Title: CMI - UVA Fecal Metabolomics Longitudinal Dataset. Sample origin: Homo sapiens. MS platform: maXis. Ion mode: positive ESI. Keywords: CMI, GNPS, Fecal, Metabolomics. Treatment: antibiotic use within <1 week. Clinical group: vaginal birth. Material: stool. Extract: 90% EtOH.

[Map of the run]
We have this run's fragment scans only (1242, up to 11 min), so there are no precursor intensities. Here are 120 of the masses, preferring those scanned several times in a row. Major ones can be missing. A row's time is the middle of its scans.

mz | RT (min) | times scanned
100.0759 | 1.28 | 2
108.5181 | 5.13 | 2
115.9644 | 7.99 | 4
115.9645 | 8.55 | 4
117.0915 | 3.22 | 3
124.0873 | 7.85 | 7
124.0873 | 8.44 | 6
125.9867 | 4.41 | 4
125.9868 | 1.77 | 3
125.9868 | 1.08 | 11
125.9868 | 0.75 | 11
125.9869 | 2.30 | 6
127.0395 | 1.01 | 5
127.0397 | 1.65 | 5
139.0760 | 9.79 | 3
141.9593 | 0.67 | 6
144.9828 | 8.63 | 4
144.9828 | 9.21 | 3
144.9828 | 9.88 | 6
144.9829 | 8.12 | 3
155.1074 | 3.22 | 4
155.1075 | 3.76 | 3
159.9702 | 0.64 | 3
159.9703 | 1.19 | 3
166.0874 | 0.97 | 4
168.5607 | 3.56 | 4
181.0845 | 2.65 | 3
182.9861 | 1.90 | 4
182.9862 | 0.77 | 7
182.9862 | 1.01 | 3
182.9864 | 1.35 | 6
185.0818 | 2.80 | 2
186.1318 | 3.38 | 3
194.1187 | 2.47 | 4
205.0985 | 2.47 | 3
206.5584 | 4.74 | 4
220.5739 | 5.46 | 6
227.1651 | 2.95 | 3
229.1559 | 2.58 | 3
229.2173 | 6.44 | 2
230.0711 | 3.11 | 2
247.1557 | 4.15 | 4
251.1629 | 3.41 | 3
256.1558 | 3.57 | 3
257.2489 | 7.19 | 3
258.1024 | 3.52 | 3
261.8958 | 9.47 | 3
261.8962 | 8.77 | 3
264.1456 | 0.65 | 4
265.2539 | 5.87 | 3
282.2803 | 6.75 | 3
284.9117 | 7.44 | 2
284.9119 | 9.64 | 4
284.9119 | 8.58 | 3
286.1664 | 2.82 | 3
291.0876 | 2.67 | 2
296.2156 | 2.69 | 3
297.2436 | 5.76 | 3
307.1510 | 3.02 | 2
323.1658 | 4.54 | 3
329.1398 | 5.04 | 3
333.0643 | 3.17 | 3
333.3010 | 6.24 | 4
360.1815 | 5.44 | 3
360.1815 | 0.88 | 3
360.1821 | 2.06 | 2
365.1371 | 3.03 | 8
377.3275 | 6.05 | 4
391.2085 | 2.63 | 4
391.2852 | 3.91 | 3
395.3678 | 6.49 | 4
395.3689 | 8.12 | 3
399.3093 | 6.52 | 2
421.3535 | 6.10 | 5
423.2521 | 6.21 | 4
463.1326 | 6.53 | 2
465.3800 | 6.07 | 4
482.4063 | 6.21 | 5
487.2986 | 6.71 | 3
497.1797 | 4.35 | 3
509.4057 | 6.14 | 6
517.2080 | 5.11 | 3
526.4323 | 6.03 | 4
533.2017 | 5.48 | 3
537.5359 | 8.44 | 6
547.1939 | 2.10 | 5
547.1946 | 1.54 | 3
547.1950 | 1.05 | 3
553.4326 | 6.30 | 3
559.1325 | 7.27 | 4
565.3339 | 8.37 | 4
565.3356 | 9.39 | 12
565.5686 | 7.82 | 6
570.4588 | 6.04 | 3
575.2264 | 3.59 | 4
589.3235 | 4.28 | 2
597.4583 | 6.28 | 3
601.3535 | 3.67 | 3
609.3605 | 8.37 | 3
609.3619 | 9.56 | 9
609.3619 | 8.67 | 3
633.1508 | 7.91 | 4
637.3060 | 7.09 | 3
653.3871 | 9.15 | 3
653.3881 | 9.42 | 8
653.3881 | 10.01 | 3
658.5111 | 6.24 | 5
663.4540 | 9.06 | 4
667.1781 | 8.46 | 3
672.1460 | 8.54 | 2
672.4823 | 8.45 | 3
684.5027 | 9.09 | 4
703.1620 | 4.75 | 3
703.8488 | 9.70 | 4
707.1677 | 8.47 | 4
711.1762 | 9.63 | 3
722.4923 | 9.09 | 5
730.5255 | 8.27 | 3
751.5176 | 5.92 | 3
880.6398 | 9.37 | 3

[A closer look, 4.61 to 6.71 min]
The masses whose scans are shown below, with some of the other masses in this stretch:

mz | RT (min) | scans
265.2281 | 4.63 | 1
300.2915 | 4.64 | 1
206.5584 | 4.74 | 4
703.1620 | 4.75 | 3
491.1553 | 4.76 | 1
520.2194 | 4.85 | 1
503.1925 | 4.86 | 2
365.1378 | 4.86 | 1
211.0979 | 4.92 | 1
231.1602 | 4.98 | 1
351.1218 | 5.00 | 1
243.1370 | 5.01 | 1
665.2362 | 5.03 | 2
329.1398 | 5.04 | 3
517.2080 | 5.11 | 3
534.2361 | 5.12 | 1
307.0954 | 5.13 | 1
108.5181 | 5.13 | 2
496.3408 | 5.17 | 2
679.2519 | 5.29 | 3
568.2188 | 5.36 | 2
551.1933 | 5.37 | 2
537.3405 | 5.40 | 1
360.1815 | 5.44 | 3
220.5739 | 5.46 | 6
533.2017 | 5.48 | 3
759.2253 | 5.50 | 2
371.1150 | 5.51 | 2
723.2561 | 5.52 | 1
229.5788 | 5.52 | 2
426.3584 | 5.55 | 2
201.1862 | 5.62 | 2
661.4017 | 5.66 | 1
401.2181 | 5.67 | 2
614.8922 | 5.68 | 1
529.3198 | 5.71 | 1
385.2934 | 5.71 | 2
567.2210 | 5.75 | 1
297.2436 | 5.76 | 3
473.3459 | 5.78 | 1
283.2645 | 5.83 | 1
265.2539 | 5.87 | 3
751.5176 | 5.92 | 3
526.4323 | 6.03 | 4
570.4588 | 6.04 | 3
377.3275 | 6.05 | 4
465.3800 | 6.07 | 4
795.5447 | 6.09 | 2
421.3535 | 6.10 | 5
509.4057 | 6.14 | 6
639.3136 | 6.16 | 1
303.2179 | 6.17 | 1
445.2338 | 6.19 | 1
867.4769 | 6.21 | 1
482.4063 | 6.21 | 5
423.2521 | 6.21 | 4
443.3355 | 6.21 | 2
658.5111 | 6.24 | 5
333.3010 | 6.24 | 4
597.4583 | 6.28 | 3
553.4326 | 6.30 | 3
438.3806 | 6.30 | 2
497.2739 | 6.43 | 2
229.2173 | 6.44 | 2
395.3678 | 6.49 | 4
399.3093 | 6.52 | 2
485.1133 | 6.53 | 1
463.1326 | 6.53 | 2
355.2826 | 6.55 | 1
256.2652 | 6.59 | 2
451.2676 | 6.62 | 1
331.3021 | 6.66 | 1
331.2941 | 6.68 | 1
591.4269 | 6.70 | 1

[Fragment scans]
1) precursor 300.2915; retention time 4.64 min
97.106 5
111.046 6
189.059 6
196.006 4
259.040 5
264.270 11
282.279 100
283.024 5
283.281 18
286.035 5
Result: C18H38NO2+; most likely C18H37NO2 as [M+H]+. No structure assigned. (p = 0.90).
Assigned peaks:
264.270 C18H34N+ (2 H2O lost)
282.279 C18H36NO+ (H2O lost)

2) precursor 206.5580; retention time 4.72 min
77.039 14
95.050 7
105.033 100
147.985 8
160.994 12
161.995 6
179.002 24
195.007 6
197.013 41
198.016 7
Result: No confident formula. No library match.

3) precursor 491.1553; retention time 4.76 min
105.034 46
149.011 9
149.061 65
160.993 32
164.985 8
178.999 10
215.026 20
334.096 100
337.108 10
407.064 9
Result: No confident formula. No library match.

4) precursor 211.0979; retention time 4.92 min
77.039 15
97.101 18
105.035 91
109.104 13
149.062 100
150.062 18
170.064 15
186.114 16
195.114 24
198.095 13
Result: Tentative composition C11H15O4+. Some main peaks are unassigned, so the spectrum may be mixed.

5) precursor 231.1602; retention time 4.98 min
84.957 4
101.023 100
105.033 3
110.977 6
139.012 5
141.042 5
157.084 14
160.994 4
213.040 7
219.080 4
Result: Likely Dibutyl succinate, CCCCOC(=O)CCC(=O)OCCCC (C12H22O4, [M+H]+). (p = 0.77). Likely class: Fatty Acyls. A better scan would help confirm this.
Assigned peaks:
101.023 C4H5O3+
Chance of each structure for C12H22O4 [M+H]+:
Dibutyl succinate, CCCCOC(=O)CCC(=O)OCCCC, p=77%
something else, p=23%

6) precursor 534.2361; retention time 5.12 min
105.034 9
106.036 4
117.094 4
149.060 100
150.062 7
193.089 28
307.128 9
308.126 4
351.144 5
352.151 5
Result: Tentative composition C27H36NO10+. (p = 0.88). Likely class: Benzene and substituted derivatives. A better scan would help confirm this.
Assigned peaks:
105.034 C7H5O+
149.060 C9H9O2+
193.089 C14H11N+•
351.144 C18H23O7+

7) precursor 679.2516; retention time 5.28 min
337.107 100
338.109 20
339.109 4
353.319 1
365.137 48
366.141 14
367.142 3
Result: Tentative composition C36H35N6O8+. A better scan would help confirm this. (p = 0.78)

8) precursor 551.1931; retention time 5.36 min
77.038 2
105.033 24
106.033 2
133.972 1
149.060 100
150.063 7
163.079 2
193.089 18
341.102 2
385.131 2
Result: Tentative composition C30H31O10+. A better scan would help confirm this. (p = 0.80).
Assigned peaks:
105.033 C7H5O+
149.060 C9H9O2+

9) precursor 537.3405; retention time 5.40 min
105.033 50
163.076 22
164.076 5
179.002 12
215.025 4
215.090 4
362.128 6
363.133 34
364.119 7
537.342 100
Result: Tentative composition C28H50NaO8+. This ion alone may not settle the call. (p = 0.75).
Assigned peaks:
105.033 C7H5O+
163.076 C10H11O2+
215.090 C8H16NaO5+
537.342 C28H50NaO8+ precursor

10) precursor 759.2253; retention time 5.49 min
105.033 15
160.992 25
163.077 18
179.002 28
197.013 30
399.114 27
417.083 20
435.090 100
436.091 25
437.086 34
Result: Formula candidates: C26H49O21P2+ 0.10. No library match.

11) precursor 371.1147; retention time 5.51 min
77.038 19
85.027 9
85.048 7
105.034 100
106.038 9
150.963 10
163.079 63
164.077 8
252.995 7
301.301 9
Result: Tentative composition C20H19O7+. A better scan would help confirm this. (p = 0.73).
Assigned peaks:
77.038 C6H5+
105.034 C7H5O+

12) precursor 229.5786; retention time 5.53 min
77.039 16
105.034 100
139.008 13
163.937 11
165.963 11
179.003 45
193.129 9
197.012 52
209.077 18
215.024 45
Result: No confident formula. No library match.

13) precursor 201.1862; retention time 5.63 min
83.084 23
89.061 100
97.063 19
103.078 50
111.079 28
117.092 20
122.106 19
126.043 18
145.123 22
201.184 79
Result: Tentative composition C12H25O2+. Some main peaks are unassigned, so the spectrum may be mixed.

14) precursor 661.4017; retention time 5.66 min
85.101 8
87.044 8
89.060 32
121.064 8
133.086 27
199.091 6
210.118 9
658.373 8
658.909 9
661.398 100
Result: Tentative composition C30H61O15+. (p = 0.75).
Assigned peaks:
85.101 C6H13+
87.044 C4H7O2+
89.060 C4H9O2+
121.064 C8H9O+
133.086 C6H13O3+

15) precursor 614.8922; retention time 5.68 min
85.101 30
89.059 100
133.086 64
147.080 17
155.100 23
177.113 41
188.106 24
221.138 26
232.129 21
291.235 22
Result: Small ions: 89.059 C4H9O2+, 85.101 C6H13+. Often a marker: 89.059 (polyethylene glycol unit); isomers are possible. No confident formula. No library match.

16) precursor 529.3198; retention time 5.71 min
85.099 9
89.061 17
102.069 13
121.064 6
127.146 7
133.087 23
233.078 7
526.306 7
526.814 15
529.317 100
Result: Small ions: 133.087 C6H13O3+, 89.061 C4H9O2+. Often a marker: 133.087 (polyethylene glycol unit), 89.061 (polyethylene glycol unit); isomers are possible. No confident formula. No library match.

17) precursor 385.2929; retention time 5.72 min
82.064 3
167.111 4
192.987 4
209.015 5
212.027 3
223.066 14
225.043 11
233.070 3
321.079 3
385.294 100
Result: Ion formula C20H42NaO5+; adduct and structure open. This ion alone may not settle the call.

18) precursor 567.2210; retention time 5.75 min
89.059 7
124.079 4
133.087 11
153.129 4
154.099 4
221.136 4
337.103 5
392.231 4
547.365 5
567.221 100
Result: Tentative composition C29H36NaO10+.

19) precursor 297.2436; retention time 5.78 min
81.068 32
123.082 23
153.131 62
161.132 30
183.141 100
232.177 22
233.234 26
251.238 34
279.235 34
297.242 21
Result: Tentative composition C18H33O3+. Some main peaks are unassigned, so the spectrum may be mixed.

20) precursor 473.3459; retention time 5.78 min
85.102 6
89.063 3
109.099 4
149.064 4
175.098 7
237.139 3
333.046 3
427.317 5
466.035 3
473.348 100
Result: Tentative composition C24H50NaO7+. A better scan would help confirm this.

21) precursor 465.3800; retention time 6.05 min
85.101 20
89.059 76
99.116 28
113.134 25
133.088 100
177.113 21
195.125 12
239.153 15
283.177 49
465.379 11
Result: C25H53O7+; most likely C25H52O7 as [M+H]+. No structure assigned. (p = 0.92). Likely class: Organooxygen compounds. A better scan would help confirm this.
Assigned peaks:
85.101 C6H13+
99.116 C7H15+
113.134 C8H17+
283.177 C12H27O7+
465.379 C25H53O7+ precursor

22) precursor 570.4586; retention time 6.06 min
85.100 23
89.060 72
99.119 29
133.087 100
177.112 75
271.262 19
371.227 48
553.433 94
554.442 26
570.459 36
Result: C29H64NO9+; most likely C29H60O9 as [M+NH4]+. No structure assigned. A better scan would help confirm this. (p = 0.93).
Assigned peaks:
89.060 C4H9O2+
133.087 C6H13O3+
177.112 C8H17O4+
553.433 C29H61O9+ (NH3 lost)
570.459 C29H64NO9+ precursor
Chance of each structure for C29H60O9 [M+NH4]+:
CCCCCCCCCCCCCOCCOCCOCCOCCOCCOCCOCCOCCO, p=25%
CC(C)CCCCCCCCCCOCCOCCOCCOCCOCCOCCOCCOCCO, p=9%
something else, p=66%

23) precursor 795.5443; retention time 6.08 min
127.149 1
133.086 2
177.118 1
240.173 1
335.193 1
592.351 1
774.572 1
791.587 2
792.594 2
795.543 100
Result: Tentative composition C39H80NaO14+. This ion alone may not settle the call.

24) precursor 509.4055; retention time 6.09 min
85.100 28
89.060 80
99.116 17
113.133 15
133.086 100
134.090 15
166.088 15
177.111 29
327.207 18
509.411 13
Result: Tentative composition C27H57O8+. (p = 0.83). Likely class: Organooxygen compounds.
Assigned peaks:
113.133 C8H17+
509.411 C27H57O8+ precursor
Chance of each structure for C27H56O8 [M+H]+:
CCCCCCCCCCCCCOCCOCCOCCOCCOCCOCCOCCO, p=14%
CC(C)CCCCCCCCCCOCCOCCOCCOCCOCCOCCOCCO, p=4%
CCCCC(CCCC)(CCCC)OCCOCCOCCOCCOCCOCCOCCO, p=3%
something else, p=79%

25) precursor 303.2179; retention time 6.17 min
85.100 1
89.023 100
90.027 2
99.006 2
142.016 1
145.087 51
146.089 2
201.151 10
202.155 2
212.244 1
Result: Likely dibutyl 2-butoxybutanedioate, CCCCOC(=O)CC(OCCCC)C(=O)OCCCC (C16H30O5, [M+H]+). (p = 0.72).
Assigned peaks:
89.023 C3H5O3+
145.087 C7H13O3+
Chance of each structure for C16H30O5 [M+H]+:
dibutyl 2-butoxybutanedioate, CCCCOC(=O)CC(OCCCC)C(=O)OCCCC, p=72%
bis(2-methylpropyl) 2-(2-methylpropoxy)butanedioate, CC(C)COC(=O)CC(OCC(C)C)C(=O)OCC(C)C, p=3%
something else, p=25%

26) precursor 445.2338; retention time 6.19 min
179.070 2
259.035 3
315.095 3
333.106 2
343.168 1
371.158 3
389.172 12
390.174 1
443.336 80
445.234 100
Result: Ion formula C20H39NaO7P+; adduct and structure open. This ion alone may not settle the call.

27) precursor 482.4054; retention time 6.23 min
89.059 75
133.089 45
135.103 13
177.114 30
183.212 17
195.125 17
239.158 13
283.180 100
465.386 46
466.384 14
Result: Ion formula C25H56NO7+; adduct and structure open. (p = 0.98). Likely class: Organooxygen compounds. A better scan would help confirm this.
Assigned peaks:
135.103 C6H15O3+
183.212 C13H27+
195.125 C11H17NO2+•

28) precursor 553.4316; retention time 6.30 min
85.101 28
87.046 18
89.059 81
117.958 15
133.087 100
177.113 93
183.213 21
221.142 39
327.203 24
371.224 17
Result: Tentative composition C29H61O9+. (p = 0.62). Likely class: Organooxygen compounds.
Assigned peaks:
85.101 C6H13+
89.059 C4H9O2+
133.087 C6H13O3+
177.113 C8H17O4+
327.203 C14H31O8+

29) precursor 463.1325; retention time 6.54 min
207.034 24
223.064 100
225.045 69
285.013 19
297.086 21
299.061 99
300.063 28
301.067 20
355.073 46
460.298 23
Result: No confident formula. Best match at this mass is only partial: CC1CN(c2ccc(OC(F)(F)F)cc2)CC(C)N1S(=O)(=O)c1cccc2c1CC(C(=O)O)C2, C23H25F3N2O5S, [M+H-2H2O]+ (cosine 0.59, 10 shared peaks).

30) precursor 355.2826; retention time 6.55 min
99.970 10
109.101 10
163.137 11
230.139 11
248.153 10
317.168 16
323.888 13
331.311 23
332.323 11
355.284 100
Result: Small ions: 109.101 C8H13+. No confident formula. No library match.

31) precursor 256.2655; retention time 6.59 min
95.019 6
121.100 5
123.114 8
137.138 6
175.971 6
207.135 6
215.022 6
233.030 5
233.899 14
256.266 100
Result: Tentative composition C16H34NO+. A better scan would help confirm this.

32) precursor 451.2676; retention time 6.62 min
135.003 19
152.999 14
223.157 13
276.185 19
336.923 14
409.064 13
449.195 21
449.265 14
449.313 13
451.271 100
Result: Tentative composition C25H39O7+. A better scan would help confirm this. Some main peaks are unassigned, so the spectrum may be mixed.

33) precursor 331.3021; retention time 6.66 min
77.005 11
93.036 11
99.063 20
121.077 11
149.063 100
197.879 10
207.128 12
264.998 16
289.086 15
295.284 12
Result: Small ions: 121.077 C7H9N2+. No confident formula. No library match.

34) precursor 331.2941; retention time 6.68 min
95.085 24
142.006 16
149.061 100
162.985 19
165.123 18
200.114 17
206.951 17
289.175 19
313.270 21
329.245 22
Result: Small ions: 165.123 C6H17N2O3+. No confident formula. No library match.

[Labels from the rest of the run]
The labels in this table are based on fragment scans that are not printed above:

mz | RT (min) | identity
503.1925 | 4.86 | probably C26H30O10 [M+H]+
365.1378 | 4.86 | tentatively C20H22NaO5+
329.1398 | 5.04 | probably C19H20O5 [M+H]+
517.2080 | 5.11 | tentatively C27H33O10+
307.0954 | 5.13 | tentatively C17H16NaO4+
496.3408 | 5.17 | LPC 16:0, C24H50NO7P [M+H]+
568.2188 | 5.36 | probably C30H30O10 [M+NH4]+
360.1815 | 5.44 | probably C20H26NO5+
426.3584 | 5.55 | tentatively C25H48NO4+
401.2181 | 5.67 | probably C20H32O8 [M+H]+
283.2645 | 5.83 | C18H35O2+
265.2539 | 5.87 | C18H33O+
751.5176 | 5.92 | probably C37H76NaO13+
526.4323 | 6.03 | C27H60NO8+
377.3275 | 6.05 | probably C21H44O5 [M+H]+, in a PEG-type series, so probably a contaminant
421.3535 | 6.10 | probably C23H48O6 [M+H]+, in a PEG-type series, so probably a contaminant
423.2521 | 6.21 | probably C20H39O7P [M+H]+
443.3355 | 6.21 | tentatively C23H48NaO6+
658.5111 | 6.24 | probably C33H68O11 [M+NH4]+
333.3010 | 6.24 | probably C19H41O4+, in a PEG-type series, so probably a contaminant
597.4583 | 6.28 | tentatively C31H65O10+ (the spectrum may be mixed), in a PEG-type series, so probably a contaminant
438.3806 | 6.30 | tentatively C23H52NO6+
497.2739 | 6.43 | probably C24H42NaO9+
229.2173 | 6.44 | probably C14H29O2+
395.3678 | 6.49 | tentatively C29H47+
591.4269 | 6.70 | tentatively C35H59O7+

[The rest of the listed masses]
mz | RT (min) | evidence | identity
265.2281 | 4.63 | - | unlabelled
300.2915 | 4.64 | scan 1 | probably C18H37NO2 [M+H]+
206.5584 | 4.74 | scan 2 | unlabelled
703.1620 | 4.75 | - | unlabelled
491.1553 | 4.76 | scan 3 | unlabelled
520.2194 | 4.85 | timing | probably [M+NH4]+ of the molecule that gives 503.1925 (C26H30O10)
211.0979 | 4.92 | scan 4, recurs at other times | tentatively C11H15O4+ (the spectrum may be mixed) (perhaps background, or a peak's tail)
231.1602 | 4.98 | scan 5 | likely Dibutyl succinate, C12H22O4 [M+H]+, usually a lab contaminant
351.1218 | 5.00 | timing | probably [M+Na]+ of the molecule that gives 329.1398 (C19H20O5)
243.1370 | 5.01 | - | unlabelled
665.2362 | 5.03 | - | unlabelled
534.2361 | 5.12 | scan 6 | tentatively C27H36NO10+
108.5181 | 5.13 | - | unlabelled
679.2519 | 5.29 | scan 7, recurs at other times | tentatively C36H35N6O8+ (perhaps background, or a peak's tail)
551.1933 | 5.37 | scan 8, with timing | probably [M+H]+ of the molecule that gives 568.2188 (C30H30O10)
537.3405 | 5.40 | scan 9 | tentatively C28H50NaO8+
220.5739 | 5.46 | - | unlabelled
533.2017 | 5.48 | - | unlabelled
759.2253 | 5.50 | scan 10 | unlabelled
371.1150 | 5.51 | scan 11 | tentatively C20H19O7+
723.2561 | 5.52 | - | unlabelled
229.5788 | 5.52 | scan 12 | unlabelled
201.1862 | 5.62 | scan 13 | tentatively C12H25O2+ (the spectrum may be mixed)
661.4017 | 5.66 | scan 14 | tentatively C30H61O15+
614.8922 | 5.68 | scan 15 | unlabelled
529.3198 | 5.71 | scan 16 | unlabelled
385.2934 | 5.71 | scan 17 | probably C20H42NaO5+
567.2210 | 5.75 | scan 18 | tentatively C29H36NaO10+
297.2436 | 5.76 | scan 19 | tentatively C18H33O3+ (the spectrum may be mixed)
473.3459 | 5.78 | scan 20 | tentatively C24H50NaO7+
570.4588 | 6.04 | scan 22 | probably C29H60O9 [M+NH4]+
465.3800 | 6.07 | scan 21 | probably C25H52O7 [M+H]+, in a PEG-type series, so probably a contaminant
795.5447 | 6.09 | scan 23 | tentatively C39H80NaO14+
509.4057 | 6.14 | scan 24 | tentatively C27H57O8+, in a PEG-type series, so probably a contaminant
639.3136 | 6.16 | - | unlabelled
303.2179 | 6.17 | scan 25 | likely dibutyl 2-butoxybutanedioate, C16H30O5 [M+H]+, usually a lab contaminant
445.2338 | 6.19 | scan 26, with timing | probably [M+Na]+ of the molecule that gives 423.2521 (C20H39O7P)
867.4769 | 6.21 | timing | probably [2M+Na]+ of the molecule that gives 423.2521 (C20H39O7P)
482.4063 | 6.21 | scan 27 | probably C25H56NO7+
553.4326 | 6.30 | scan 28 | tentatively C29H61O9+, in a PEG-type series, so probably a contaminant
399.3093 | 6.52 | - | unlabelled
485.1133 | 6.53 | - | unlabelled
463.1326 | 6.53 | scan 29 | unlabelled
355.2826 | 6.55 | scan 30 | unlabelled
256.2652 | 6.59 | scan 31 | tentatively C16H34NO+
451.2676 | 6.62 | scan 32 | tentatively C25H39O7+ (the spectrum may be mixed)
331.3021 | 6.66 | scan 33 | unlabelled
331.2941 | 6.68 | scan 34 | unlabelled

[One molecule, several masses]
- At 4.86 min, 2 masses probably come from one molecule, C26H30O10: 503.1925 [M+H]+ and 520.2194 [M+NH4]+.
- At 5.04 min, 2 masses probably come from one molecule, C19H20O5: 329.1398 [M+H]+ and 351.1218 [M+Na]+.
- At 5.36 min, 2 masses probably come from one molecule, C30H30O10: 568.2188 [M+NH4]+ and 551.1933 [M+H]+.
- At 6.21 min, 3 masses probably come from one molecule, C20H39O7P: 423.2521 [M+H]+, 445.2338 [M+Na]+ and 867.4769 [2M+Na]+.